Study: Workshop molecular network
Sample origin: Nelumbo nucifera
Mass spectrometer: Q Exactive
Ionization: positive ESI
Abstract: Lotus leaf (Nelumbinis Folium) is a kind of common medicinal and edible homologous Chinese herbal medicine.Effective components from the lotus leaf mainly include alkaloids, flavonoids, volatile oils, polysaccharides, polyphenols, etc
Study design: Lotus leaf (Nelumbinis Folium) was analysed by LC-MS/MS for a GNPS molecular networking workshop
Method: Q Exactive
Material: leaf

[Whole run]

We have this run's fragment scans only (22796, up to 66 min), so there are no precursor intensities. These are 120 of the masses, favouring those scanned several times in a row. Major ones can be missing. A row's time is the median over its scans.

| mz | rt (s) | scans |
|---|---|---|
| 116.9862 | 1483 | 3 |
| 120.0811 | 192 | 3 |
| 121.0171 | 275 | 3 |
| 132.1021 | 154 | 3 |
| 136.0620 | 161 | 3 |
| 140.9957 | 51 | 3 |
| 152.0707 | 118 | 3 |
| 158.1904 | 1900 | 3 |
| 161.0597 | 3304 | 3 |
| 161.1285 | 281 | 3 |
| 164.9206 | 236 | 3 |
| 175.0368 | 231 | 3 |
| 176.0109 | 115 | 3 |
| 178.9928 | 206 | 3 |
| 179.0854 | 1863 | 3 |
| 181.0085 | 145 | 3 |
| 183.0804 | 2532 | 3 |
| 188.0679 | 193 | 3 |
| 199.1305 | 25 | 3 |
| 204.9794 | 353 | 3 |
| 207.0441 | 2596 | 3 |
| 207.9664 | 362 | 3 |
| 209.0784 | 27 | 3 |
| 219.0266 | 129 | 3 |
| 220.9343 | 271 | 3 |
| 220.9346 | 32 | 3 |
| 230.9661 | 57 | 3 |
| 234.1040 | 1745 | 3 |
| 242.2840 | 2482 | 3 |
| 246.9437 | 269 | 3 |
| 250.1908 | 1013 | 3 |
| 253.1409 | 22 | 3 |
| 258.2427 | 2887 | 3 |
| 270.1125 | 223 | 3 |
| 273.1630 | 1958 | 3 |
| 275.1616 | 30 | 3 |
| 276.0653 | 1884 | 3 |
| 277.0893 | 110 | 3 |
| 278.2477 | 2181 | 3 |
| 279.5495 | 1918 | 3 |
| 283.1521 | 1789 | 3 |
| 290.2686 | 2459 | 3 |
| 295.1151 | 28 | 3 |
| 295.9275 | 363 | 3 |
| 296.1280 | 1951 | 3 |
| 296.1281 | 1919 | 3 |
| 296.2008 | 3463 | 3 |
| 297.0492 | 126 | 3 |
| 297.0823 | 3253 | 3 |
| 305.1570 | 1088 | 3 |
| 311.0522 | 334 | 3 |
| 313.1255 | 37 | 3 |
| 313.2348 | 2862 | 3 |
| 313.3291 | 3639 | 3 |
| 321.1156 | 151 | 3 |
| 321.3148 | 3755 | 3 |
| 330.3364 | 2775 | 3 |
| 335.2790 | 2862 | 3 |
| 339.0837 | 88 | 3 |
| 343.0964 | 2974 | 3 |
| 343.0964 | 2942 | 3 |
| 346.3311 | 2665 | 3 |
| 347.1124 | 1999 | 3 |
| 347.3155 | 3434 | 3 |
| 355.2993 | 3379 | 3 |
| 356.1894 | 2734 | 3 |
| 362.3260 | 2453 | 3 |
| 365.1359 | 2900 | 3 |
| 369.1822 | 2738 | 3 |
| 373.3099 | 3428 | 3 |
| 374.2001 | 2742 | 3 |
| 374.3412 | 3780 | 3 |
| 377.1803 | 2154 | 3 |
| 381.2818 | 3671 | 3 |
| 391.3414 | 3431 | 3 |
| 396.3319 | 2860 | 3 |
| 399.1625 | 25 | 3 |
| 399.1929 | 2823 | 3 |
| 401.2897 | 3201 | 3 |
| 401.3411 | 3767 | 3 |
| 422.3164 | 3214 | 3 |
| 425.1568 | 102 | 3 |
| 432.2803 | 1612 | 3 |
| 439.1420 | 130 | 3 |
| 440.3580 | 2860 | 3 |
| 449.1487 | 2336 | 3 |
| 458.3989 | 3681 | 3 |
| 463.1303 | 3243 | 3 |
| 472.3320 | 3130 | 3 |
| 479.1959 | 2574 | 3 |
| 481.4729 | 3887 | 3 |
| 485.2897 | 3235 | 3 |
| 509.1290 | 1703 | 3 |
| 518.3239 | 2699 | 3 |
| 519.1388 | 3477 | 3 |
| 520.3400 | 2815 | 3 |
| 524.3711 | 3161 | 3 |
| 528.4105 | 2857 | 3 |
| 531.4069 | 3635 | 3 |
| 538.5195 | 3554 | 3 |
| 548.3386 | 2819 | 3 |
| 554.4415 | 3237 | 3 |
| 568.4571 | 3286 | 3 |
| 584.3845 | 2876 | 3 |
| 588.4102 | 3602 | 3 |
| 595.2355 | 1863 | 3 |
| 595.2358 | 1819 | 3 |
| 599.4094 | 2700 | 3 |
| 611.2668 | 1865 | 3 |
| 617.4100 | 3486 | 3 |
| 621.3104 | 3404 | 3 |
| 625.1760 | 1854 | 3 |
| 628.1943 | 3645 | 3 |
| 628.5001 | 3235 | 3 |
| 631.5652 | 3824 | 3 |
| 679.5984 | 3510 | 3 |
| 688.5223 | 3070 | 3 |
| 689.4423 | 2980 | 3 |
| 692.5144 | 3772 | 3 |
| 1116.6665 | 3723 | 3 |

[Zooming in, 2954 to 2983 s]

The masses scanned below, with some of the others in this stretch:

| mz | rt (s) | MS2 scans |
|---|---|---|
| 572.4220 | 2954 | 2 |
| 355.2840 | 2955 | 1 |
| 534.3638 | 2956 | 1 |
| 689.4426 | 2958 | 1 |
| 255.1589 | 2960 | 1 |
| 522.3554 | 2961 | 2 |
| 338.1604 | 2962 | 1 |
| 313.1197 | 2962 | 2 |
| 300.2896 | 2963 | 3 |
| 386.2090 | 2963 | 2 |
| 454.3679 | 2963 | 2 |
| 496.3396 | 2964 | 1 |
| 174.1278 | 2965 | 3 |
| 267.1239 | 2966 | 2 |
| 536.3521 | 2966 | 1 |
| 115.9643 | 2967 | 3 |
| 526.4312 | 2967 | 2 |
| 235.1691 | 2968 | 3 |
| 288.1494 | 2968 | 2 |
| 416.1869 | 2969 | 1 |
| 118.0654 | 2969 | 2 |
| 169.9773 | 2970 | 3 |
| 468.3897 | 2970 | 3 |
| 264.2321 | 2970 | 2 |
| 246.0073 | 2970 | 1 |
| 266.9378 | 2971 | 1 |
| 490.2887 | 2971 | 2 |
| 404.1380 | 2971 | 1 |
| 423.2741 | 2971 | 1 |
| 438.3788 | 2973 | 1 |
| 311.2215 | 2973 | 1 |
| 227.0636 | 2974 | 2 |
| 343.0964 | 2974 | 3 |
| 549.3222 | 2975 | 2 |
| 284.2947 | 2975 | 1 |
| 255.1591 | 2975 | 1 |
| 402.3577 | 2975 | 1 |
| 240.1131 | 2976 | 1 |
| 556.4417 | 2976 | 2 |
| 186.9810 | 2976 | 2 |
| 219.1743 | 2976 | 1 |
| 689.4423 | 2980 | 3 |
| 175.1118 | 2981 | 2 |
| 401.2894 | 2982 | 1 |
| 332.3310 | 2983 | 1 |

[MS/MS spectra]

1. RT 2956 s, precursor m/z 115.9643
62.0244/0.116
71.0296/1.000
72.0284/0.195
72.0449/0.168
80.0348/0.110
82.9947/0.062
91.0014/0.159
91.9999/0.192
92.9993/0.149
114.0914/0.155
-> Unknown.

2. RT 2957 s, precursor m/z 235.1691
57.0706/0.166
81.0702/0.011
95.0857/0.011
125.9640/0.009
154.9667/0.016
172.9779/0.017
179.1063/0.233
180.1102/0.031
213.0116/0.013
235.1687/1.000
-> [M+H]+ of C15H22O2; a weak lead is 3,5-Ditert-butyl-4-hydroxybenzaldehyde, CC(C)(C)c1cc(C=O)cc(C(C)(C)C)c1O or something close to it.
Peaks: 57.0706 = C4H9+ | 81.0702 = C6H9+ | 95.0857 = C7H11+ | 179.1063 = C11H15O2+ loss of C4H8 | 235.1687 = C15H23O2+ (precursor)
Candidates for C15H22O2 [M+H]+, with the chance of each: 3,5-Ditert-butyl-4-hydroxybenzaldehyde, CC(C)(C)c1cc(C=O)cc(C(C)(C)C)c1O: 0.42 | 3,5-Di-tert-butylsalicylaldehyde, CC(C)(C)c1cc(C=O)c(O)c(C(C)(C)C)c1: 0.06 | other: 0.52

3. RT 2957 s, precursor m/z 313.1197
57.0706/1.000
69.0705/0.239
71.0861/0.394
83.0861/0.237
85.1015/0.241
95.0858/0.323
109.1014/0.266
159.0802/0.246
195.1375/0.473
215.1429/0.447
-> Mass differences fit H3PO4 to 215.1429. Low-mass fragments fit 159.0802 C11H11O+, 109.1014 C8H13+, 95.0858 C7H11+, 85.1015 C6H13+, 83.0861 C6H11+.

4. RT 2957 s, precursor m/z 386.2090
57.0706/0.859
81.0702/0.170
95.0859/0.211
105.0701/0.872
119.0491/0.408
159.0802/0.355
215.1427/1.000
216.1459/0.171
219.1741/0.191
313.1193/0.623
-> Low-mass fragments fit 159.0802 C11H11O+, 105.0701 C8H9+, 95.0859 C7H11+, 81.0702 C6H9+.

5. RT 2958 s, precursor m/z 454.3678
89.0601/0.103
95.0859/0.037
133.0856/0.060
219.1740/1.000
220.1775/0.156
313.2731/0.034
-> Low-mass fragments fit 89.0601 C4H9O2+. Tentative formulas, best first: C30H48NO2+, score 0.85.

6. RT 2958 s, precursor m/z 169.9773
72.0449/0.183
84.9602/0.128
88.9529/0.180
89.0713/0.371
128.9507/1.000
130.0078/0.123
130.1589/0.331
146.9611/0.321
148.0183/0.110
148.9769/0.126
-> Reads as inorganic or metal-containing ion.

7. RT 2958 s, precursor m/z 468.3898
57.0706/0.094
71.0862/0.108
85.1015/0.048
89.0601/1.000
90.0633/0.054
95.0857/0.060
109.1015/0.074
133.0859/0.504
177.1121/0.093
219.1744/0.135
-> Likely formula C24H50O7 ([M+NH4]+, ion C24H54NO7+). Likely class: Organooxygen compounds.
Peaks: 57.0706 = C4H9+ | 71.0862 = C5H11+ | 85.1015 = C6H13+ | 95.0857 = C7H11+ | 109.1015 = C8H13+ | 219.1744 = C15H23O+
Candidates for C24H50O7 [M+NH4]+, with the chance of each: Hexaethylene glycol monododecyl ether, CCCCCCCCCCCCOCCOCCOCCOCCOCCOCCO: 0.32 | other: 0.68

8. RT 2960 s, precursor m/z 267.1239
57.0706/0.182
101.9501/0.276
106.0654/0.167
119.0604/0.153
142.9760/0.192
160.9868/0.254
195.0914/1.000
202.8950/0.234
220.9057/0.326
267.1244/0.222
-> Low-mass fragments fit 119.0604 C7H7N2+, 106.0654 C7H8N+.

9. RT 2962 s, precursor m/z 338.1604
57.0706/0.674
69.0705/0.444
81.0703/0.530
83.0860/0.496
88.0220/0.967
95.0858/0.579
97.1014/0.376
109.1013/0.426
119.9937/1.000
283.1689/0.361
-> Low-mass fragments fit 109.1013 C8H13+, 97.1014 C7H13+, 95.0858 C7H11+, 83.0860 C6H11+, 81.0703 C6H9+.

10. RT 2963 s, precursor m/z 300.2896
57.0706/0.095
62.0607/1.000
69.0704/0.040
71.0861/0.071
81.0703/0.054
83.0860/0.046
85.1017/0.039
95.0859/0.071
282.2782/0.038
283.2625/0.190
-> Palmitoylethanolamide, CCCCCCCCCCCCCCCC(=O)NCCO or a close isomer (C18H37NO2, [M+H]+). Likely class: Organonitrogen compounds.
Peaks: 57.0706 = C4H9+ | 62.0607 = C2H8NO+ | 69.0704 = C5H9+ | 71.0861 = C5H11+ | 81.0703 = C6H9+ | 83.0860 = C6H11+ | 95.0859 = C7H11+ | 283.2625 = C18H35O2+ loss of NH3
Candidates for C18H37NO2 [M+H]+, with the chance of each: Palmitoylethanolamide, CCCCCCCCCCCCCCCC(=O)NCCO: 0.43 | other: 0.57

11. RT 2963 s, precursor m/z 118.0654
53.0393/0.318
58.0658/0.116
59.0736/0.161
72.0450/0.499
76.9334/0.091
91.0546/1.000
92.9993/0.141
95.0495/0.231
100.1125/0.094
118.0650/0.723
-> The ion is C8H8N+.
Peaks: 53.0393 = C4H5+ loss of C4H3N | 91.0546 = C7H7+ loss of HCN | 118.0650 = C8H8N+ (precursor)

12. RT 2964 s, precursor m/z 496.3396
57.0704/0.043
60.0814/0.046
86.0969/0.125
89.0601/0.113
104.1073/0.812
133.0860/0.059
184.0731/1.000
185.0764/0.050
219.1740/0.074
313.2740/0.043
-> Level 3: LPC 16:0 | C24H50NO7P | [M+H]+. Branching and the place of the chain on the backbone are not determined.
Peaks: 57.0704 = C4H9+ | 60.0814 = C3H10N+ | 86.0969 = C5H12N+ | 104.1073 = C5H14NO+ | 184.0731 = C5H15NO4P+ | 219.1740 = C15H23O+ | 313.2740 = C19H37O3+

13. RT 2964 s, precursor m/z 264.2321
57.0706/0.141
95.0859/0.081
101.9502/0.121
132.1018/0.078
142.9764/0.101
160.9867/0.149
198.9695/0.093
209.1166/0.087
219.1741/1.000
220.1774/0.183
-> The ion is C17H30NO+. Likely class: Benzene and substituted derivatives.
Peaks: 57.0706 = C4H9+ | 95.0859 = C7H11+ | 219.1741 = C15H23O+ loss of C2H7N

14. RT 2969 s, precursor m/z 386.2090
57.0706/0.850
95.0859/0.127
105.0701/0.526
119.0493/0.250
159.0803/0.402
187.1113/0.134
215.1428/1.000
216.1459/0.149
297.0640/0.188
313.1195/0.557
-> Low-mass fragments fit 159.0803 C11H11O+, 105.0701 C8H9+, 95.0859 C7H11+.

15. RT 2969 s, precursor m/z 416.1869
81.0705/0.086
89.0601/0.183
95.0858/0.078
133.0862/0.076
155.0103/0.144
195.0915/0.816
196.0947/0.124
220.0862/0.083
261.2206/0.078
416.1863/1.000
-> Low-mass fragments fit 133.0862 C6H13O3+, 95.0858 C7H11+, 89.0601 C4H9O2+, 81.0705 C6H9+.

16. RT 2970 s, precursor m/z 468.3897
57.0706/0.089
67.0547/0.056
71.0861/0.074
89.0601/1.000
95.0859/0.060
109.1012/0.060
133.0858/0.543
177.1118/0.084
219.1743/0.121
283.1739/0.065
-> Likely formula C24H50O7 ([M+NH4]+, ion C24H54NO7+). Likely class: Organooxygen compounds.
Peaks: 57.0706 = C4H9+ | 67.0547 = C5H7+ | 71.0861 = C5H11+ | 95.0859 = C7H11+ | 109.1012 = C8H13+ | 219.1743 = C15H23O+
Candidates for C24H50O7 [M+NH4]+, with the chance of each: Hexaethylene glycol monododecyl ether, CCCCCCCCCCCCOCCOCCOCCOCCOCCOCCO: 0.31 | other: 0.69

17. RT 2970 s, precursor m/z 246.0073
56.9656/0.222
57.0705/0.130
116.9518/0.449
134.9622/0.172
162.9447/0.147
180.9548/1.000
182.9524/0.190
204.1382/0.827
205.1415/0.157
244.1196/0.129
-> No confident match or formula.

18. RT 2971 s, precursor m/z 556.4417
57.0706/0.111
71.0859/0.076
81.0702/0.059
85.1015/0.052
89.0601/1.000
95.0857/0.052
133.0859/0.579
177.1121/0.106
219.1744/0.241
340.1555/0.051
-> Likely formula C28H58O9 ([M+NH4]+, ion C28H62NO9+).
Peaks: 57.0706 = C4H9+ | 71.0859 = C5H11+ | 81.0702 = C6H9+ | 85.1015 = C6H13+ | 89.0601 = C4H9O2+ | 95.0857 = C7H11+ | 133.0859 = C6H13O3+ | 177.1121 = C8H17O4+ | 219.1744 = C15H23O+
Candidates for C28H58O9 [M+NH4]+, with the chance of each: Octaethylene glycol monododecyl ether, CCCCCCCCCCCCOCCOCCOCCOCCOCCOCCOCCOCCO: 0.52 | other: 0.48

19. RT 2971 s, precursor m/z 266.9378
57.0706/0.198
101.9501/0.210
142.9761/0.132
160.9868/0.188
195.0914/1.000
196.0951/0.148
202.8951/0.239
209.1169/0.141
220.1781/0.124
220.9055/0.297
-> Unknown.

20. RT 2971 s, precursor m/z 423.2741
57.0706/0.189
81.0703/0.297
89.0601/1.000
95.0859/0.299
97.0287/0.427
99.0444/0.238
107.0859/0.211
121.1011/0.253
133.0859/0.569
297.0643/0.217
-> The ion is C24H39O6+.
Peaks: 57.0706 = C4H9+ | 81.0703 = C6H9+ | 95.0859 = C7H11+ | 97.0287 = C5H5O2+ | 99.0444 = C5H7O2+ | 107.0859 = C8H11+ | 121.1011 = C9H13+

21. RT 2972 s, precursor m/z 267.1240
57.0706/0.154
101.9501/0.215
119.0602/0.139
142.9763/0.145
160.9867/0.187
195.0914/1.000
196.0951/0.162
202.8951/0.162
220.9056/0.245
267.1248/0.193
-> Tentative formulas, best first: C15H15N4O+, score 0.51. Top candidate: [M+H]+ of C15H14N4O. If C15H15N4O+: assigned product ions: 195.0914 C13H11N2+, 119.0602 C7H7N2+, 57.0706 C4H9+.

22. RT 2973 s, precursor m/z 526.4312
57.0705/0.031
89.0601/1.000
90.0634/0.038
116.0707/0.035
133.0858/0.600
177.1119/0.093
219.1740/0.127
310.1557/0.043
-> Likely formula C27H56O8 ([M+NH4]+, ion C27H60NO8+). Likely class: Organooxygen compounds.
Peaks: 219.1740 = C15H23O+
Candidates for C27H56O8 [M+NH4]+, with the chance of each: CCCCCCCCCCCCCOCCOCCOCCOCCOCCOCCOCCO: 0.19 | CCCCCCCCCCCC(C)OCCOCCOCCOCCOCCOCCOCCO (in silico): 0.10 | other: 0.71

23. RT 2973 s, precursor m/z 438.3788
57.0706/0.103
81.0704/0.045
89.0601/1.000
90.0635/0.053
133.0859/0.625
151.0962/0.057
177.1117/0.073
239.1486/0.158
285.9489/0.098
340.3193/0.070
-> Likely formula C23H48O6 ([M+NH4]+, ion C23H52NO6+). Likely class: Organooxygen compounds.
Peaks: 57.0706 = C4H9+ | 81.0704 = C6H9+ | 151.0962 = C6H15O4+ | 239.1486 = C10H23O6+
Candidates for C23H48O6 [M+NH4]+, with the chance of each: 2-[2-[2-[2-(2-tridecoxyethoxy)ethoxy]ethoxy]ethoxy]ethanol, CCCCCCCCCCCCCOCCOCCOCCOCCOCCO: 0.10 | CCCCCCCCCCCC(C)OCCOCCOCCOCCOCCO (in silico): 0.07 | other: 0.83

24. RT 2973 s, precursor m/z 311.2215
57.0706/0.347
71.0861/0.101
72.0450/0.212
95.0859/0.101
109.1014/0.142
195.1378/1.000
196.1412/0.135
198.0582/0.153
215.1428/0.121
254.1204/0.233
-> Likely formula C18H30O4 ([M+H]+, ion C18H31O4+).
Peaks: 57.0706 = C4H9+ | 71.0861 = C5H11+ | 95.0859 = C7H11+ | 109.1014 = C8H13+ | 195.1378 = C12H19O2+ | 215.1428 = C15H19O+

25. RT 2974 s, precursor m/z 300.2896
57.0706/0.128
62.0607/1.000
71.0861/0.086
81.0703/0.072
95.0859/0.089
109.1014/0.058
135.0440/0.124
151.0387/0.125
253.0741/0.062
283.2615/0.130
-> Fragments are those of a N-acylethanolamine. Mass fits NAE 16:0, C18H37NO2, as [M+H]+.
Peaks: 57.0706 = C4H9+ | 62.0607 = C2H8NO+ | 71.0861 = C5H11+ | 81.0703 = C6H9+ | 95.0859 = C7H11+ | 109.1014 = C8H13+

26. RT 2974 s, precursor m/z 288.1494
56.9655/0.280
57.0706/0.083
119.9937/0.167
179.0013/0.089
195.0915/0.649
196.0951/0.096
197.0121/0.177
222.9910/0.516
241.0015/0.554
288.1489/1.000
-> Likely formula C19H17N3 ([M+H]+, ion C19H18N3+). Much of the strong signal is not assigned to this ion.

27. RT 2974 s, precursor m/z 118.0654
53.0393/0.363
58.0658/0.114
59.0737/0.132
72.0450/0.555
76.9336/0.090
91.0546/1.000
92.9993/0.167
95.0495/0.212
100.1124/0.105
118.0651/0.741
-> The ion is C8H8N+.
Peaks: 53.0393 = C4H5+ loss of C4H3N | 91.0546 = C7H7+ loss of HCN | 118.0651 = C8H8N+ (precursor)

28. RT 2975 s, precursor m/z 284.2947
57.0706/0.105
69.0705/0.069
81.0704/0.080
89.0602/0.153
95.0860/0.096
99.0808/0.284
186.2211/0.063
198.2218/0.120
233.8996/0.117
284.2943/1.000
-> Likely formula C18H37NO ([M+H]+, ion C18H38NO+).
Peaks: 57.0706 = C4H9+ | 69.0705 = C5H9+ | 81.0704 = C6H9+ | 95.0860 = C7H11+ | 99.0808 = C6H11O+ | 186.2211 = C12H28N+ loss of C6H10O | 198.2218 = C13H28N+ loss of C5H10O | 284.2943 = C18H38NO+ (precursor)

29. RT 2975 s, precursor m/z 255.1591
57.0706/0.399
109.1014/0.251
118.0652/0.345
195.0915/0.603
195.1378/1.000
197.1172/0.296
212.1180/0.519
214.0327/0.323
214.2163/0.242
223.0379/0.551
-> Best ion formula, uncertain: C14H23O4+. Much of the strong signal is not assigned to this ion.

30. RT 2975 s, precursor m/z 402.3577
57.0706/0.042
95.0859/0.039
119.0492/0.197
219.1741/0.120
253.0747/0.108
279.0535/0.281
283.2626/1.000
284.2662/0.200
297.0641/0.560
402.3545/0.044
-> Best ion formula, uncertain: C23H48NO4+.
Peaks: 57.0706 = C4H9+ | 119.0492 = C8H7O+ | 219.1741 = C15H23O+ | 283.2626 = C18H35O2+ | 402.3545 = C23H48NO4+ (precursor)

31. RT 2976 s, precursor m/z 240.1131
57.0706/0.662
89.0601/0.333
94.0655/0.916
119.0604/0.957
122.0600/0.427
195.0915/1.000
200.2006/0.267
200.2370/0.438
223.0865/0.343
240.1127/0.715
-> Likely formula C14H13N3O ([M+H]+, ion C14H14N3O+).
Peaks: 57.0706 = C4H9+ | 94.0655 = C6H8N+ | 119.0604 = C7H7N2+ | 122.0600 = C7H8NO+ | 195.0915 = C13H11N2+ loss of CH3NO | 223.0865 = C14H11N2O+ loss of NH3 | 240.1127 = C14H14N3O+ (precursor)

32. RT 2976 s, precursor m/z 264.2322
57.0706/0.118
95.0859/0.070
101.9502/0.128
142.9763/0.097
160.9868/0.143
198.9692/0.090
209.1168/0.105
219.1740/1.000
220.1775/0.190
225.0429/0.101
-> The ion is C17H30NO+. Likely class: Benzene and substituted derivatives.
Peaks: 57.0706 = C4H9+ | 95.0859 = C7H11+ | 219.1740 = C15H23O+ loss of C2H7N

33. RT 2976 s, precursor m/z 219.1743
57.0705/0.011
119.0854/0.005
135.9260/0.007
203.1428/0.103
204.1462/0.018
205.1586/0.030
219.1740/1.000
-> The ion is C15H23O+.
Peaks: 57.0705 = C4H9+ | 119.0854 = C9H11+ | 203.1428 = C14H19O+ loss of CH4 | 205.1586 = C14H21O+ loss of CH2 | 219.1740 = C15H23O+ (precursor)
Candidates for C15H24O2 [M+H-H2O]+, with the chance of each: 3,5-Di-tert-butyl-4-hydroxybenzyl alcohol, CC(C)(C)c1cc(CO)cc(C(C)(C)C)c1O: 0.29 | 2,6-di-tert-butyl-4-methoxyphenol, COc1cc(C(C)(C)C)c(O)c(C(C)(C)C)c1: 0.05 | other: 0.66

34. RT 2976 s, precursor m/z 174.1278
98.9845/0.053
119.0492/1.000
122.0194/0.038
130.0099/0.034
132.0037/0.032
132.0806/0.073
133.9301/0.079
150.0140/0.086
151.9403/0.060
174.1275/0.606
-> Best ion formula, uncertain: C12H16N+. Much of the strong signal is not assigned to this ion.

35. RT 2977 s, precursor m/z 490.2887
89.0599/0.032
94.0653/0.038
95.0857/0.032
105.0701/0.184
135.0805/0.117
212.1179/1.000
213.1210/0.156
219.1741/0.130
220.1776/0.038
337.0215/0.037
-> Low-mass fragments fit 135.0805 C9H11O+, 105.0701 C8H9+. Tentative formulas, best first: C24H41N3NaO6+, score 0.15.

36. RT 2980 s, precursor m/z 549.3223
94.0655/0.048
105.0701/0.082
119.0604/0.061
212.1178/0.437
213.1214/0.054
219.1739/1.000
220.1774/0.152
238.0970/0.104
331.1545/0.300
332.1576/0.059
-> Low-mass fragments fit 119.0604 C7H7N2+, 105.0701 C8H9+.

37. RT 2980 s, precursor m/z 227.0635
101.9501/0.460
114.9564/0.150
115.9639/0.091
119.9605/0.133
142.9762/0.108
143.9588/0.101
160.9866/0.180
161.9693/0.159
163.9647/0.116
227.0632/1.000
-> No annotation.

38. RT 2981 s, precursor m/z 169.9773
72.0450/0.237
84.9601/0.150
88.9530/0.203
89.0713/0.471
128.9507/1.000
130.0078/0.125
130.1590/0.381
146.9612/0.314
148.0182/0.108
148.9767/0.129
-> Reads as inorganic or metal-containing ion.

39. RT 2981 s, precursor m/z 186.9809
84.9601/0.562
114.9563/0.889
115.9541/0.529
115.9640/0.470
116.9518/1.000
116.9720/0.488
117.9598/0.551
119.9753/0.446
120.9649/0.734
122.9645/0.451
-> Reads as inorganic or metal-containing ion.

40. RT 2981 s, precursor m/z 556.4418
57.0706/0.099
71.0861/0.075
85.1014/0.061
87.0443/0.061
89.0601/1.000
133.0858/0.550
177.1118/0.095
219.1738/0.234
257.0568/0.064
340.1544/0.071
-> Likely formula C28H58O9 ([M+NH4]+, ion C28H62NO9+).
Peaks: 57.0706 = C4H9+ | 71.0861 = C5H11+ | 85.1014 = C6H13+ | 87.0443 = C4H7O2+ | 89.0601 = C4H9O2+ | 133.0858 = C6H13O3+ | 177.1118 = C8H17O4+ | 219.1738 = C15H23O+
Candidates for C28H58O9 [M+NH4]+, with the chance of each: Octaethylene glycol monododecyl ether, CCCCCCCCCCCCOCCOCCOCCOCCOCCOCCOCCOCCO: 0.52 | other: 0.48

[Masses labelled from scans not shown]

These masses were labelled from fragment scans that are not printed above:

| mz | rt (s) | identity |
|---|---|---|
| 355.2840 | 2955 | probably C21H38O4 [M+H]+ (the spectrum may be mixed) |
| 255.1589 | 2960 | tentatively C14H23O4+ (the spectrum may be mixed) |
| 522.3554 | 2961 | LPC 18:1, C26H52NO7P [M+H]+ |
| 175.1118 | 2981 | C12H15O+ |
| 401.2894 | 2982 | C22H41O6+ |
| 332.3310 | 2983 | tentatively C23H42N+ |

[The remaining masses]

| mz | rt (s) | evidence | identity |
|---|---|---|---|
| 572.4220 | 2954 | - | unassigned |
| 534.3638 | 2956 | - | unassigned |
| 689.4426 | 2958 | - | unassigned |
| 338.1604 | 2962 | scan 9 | unassigned |
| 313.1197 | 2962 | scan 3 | unassigned |
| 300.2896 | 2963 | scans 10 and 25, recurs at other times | Palmitoylethanolamide or an isomer, C18H37NO2 [M+H]+ (perhaps background, or a peak's tail) |
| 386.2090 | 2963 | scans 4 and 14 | unassigned |
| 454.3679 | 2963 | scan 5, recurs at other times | unassigned (perhaps background, or a peak's tail) |
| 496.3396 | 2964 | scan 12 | LPC 16:0, C24H50NO7P [M+H]+ |
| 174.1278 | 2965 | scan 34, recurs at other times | tentatively C12H16N+ (the spectrum may be mixed) (perhaps background, or a peak's tail) |
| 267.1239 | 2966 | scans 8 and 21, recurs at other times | unassigned (perhaps background, or a peak's tail) |
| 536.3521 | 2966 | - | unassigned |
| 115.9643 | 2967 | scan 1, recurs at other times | unassigned (perhaps background, or a peak's tail) |
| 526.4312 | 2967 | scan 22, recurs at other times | probably C27H56O8 [M+NH4]+ (perhaps background, or a peak's tail) |
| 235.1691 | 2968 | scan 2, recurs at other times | tentatively 3,5-Ditert-butyl-4-hydroxybenzaldehyde or an isomer, C15H22O2 [M+H]+, usually a lab contaminant (perhaps background, or a peak's tail) |
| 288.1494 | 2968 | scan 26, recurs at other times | probably C19H17N3 [M+H]+ (the spectrum may be mixed) (perhaps background, or a peak's tail) |
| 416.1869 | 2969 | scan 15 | unassigned |
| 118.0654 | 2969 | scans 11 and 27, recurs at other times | C8H8N+ (perhaps background, or a peak's tail) |
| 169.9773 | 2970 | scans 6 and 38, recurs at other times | probably an inorganic or metal-containing ion (perhaps background, or a peak's tail) |
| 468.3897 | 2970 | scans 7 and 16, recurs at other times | probably C24H50O7 [M+NH4]+ (perhaps background, or a peak's tail) |
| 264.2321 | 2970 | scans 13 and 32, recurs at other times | C17H30NO+ (perhaps background, or a peak's tail) |
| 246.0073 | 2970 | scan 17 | unassigned |
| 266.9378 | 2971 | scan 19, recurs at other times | unassigned (perhaps background, or a peak's tail) |
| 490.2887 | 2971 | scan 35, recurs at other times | unassigned (perhaps background, or a peak's tail) |
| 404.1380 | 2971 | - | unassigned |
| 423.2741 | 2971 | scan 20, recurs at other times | C24H39O6+ (perhaps background, or a peak's tail) |
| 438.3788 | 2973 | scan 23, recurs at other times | probably C23H48O6 [M+NH4]+ (perhaps background, or a peak's tail) |
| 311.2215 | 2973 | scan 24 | probably C18H30O4 [M+H]+ |
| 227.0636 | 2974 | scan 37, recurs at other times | unassigned (perhaps background, or a peak's tail) |
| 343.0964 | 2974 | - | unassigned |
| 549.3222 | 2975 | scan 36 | unassigned |
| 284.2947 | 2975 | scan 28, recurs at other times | probably C18H37NO [M+H]+ (perhaps background, or a peak's tail) |
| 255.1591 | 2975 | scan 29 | tentatively C14H23O4+ (the spectrum may be mixed) |
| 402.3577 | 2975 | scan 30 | tentatively C23H48NO4+ |
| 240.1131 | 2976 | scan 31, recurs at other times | probably C14H13N3O [M+H]+ (perhaps background, or a peak's tail) |
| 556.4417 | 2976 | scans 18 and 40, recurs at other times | probably C28H58O9 [M+NH4]+ (perhaps background, or a peak's tail) |
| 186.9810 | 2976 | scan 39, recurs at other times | probably an inorganic or metal-containing ion (perhaps background, or a peak's tail) |
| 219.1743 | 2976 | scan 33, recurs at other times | C15H23O+ (perhaps background, or a peak's tail) |
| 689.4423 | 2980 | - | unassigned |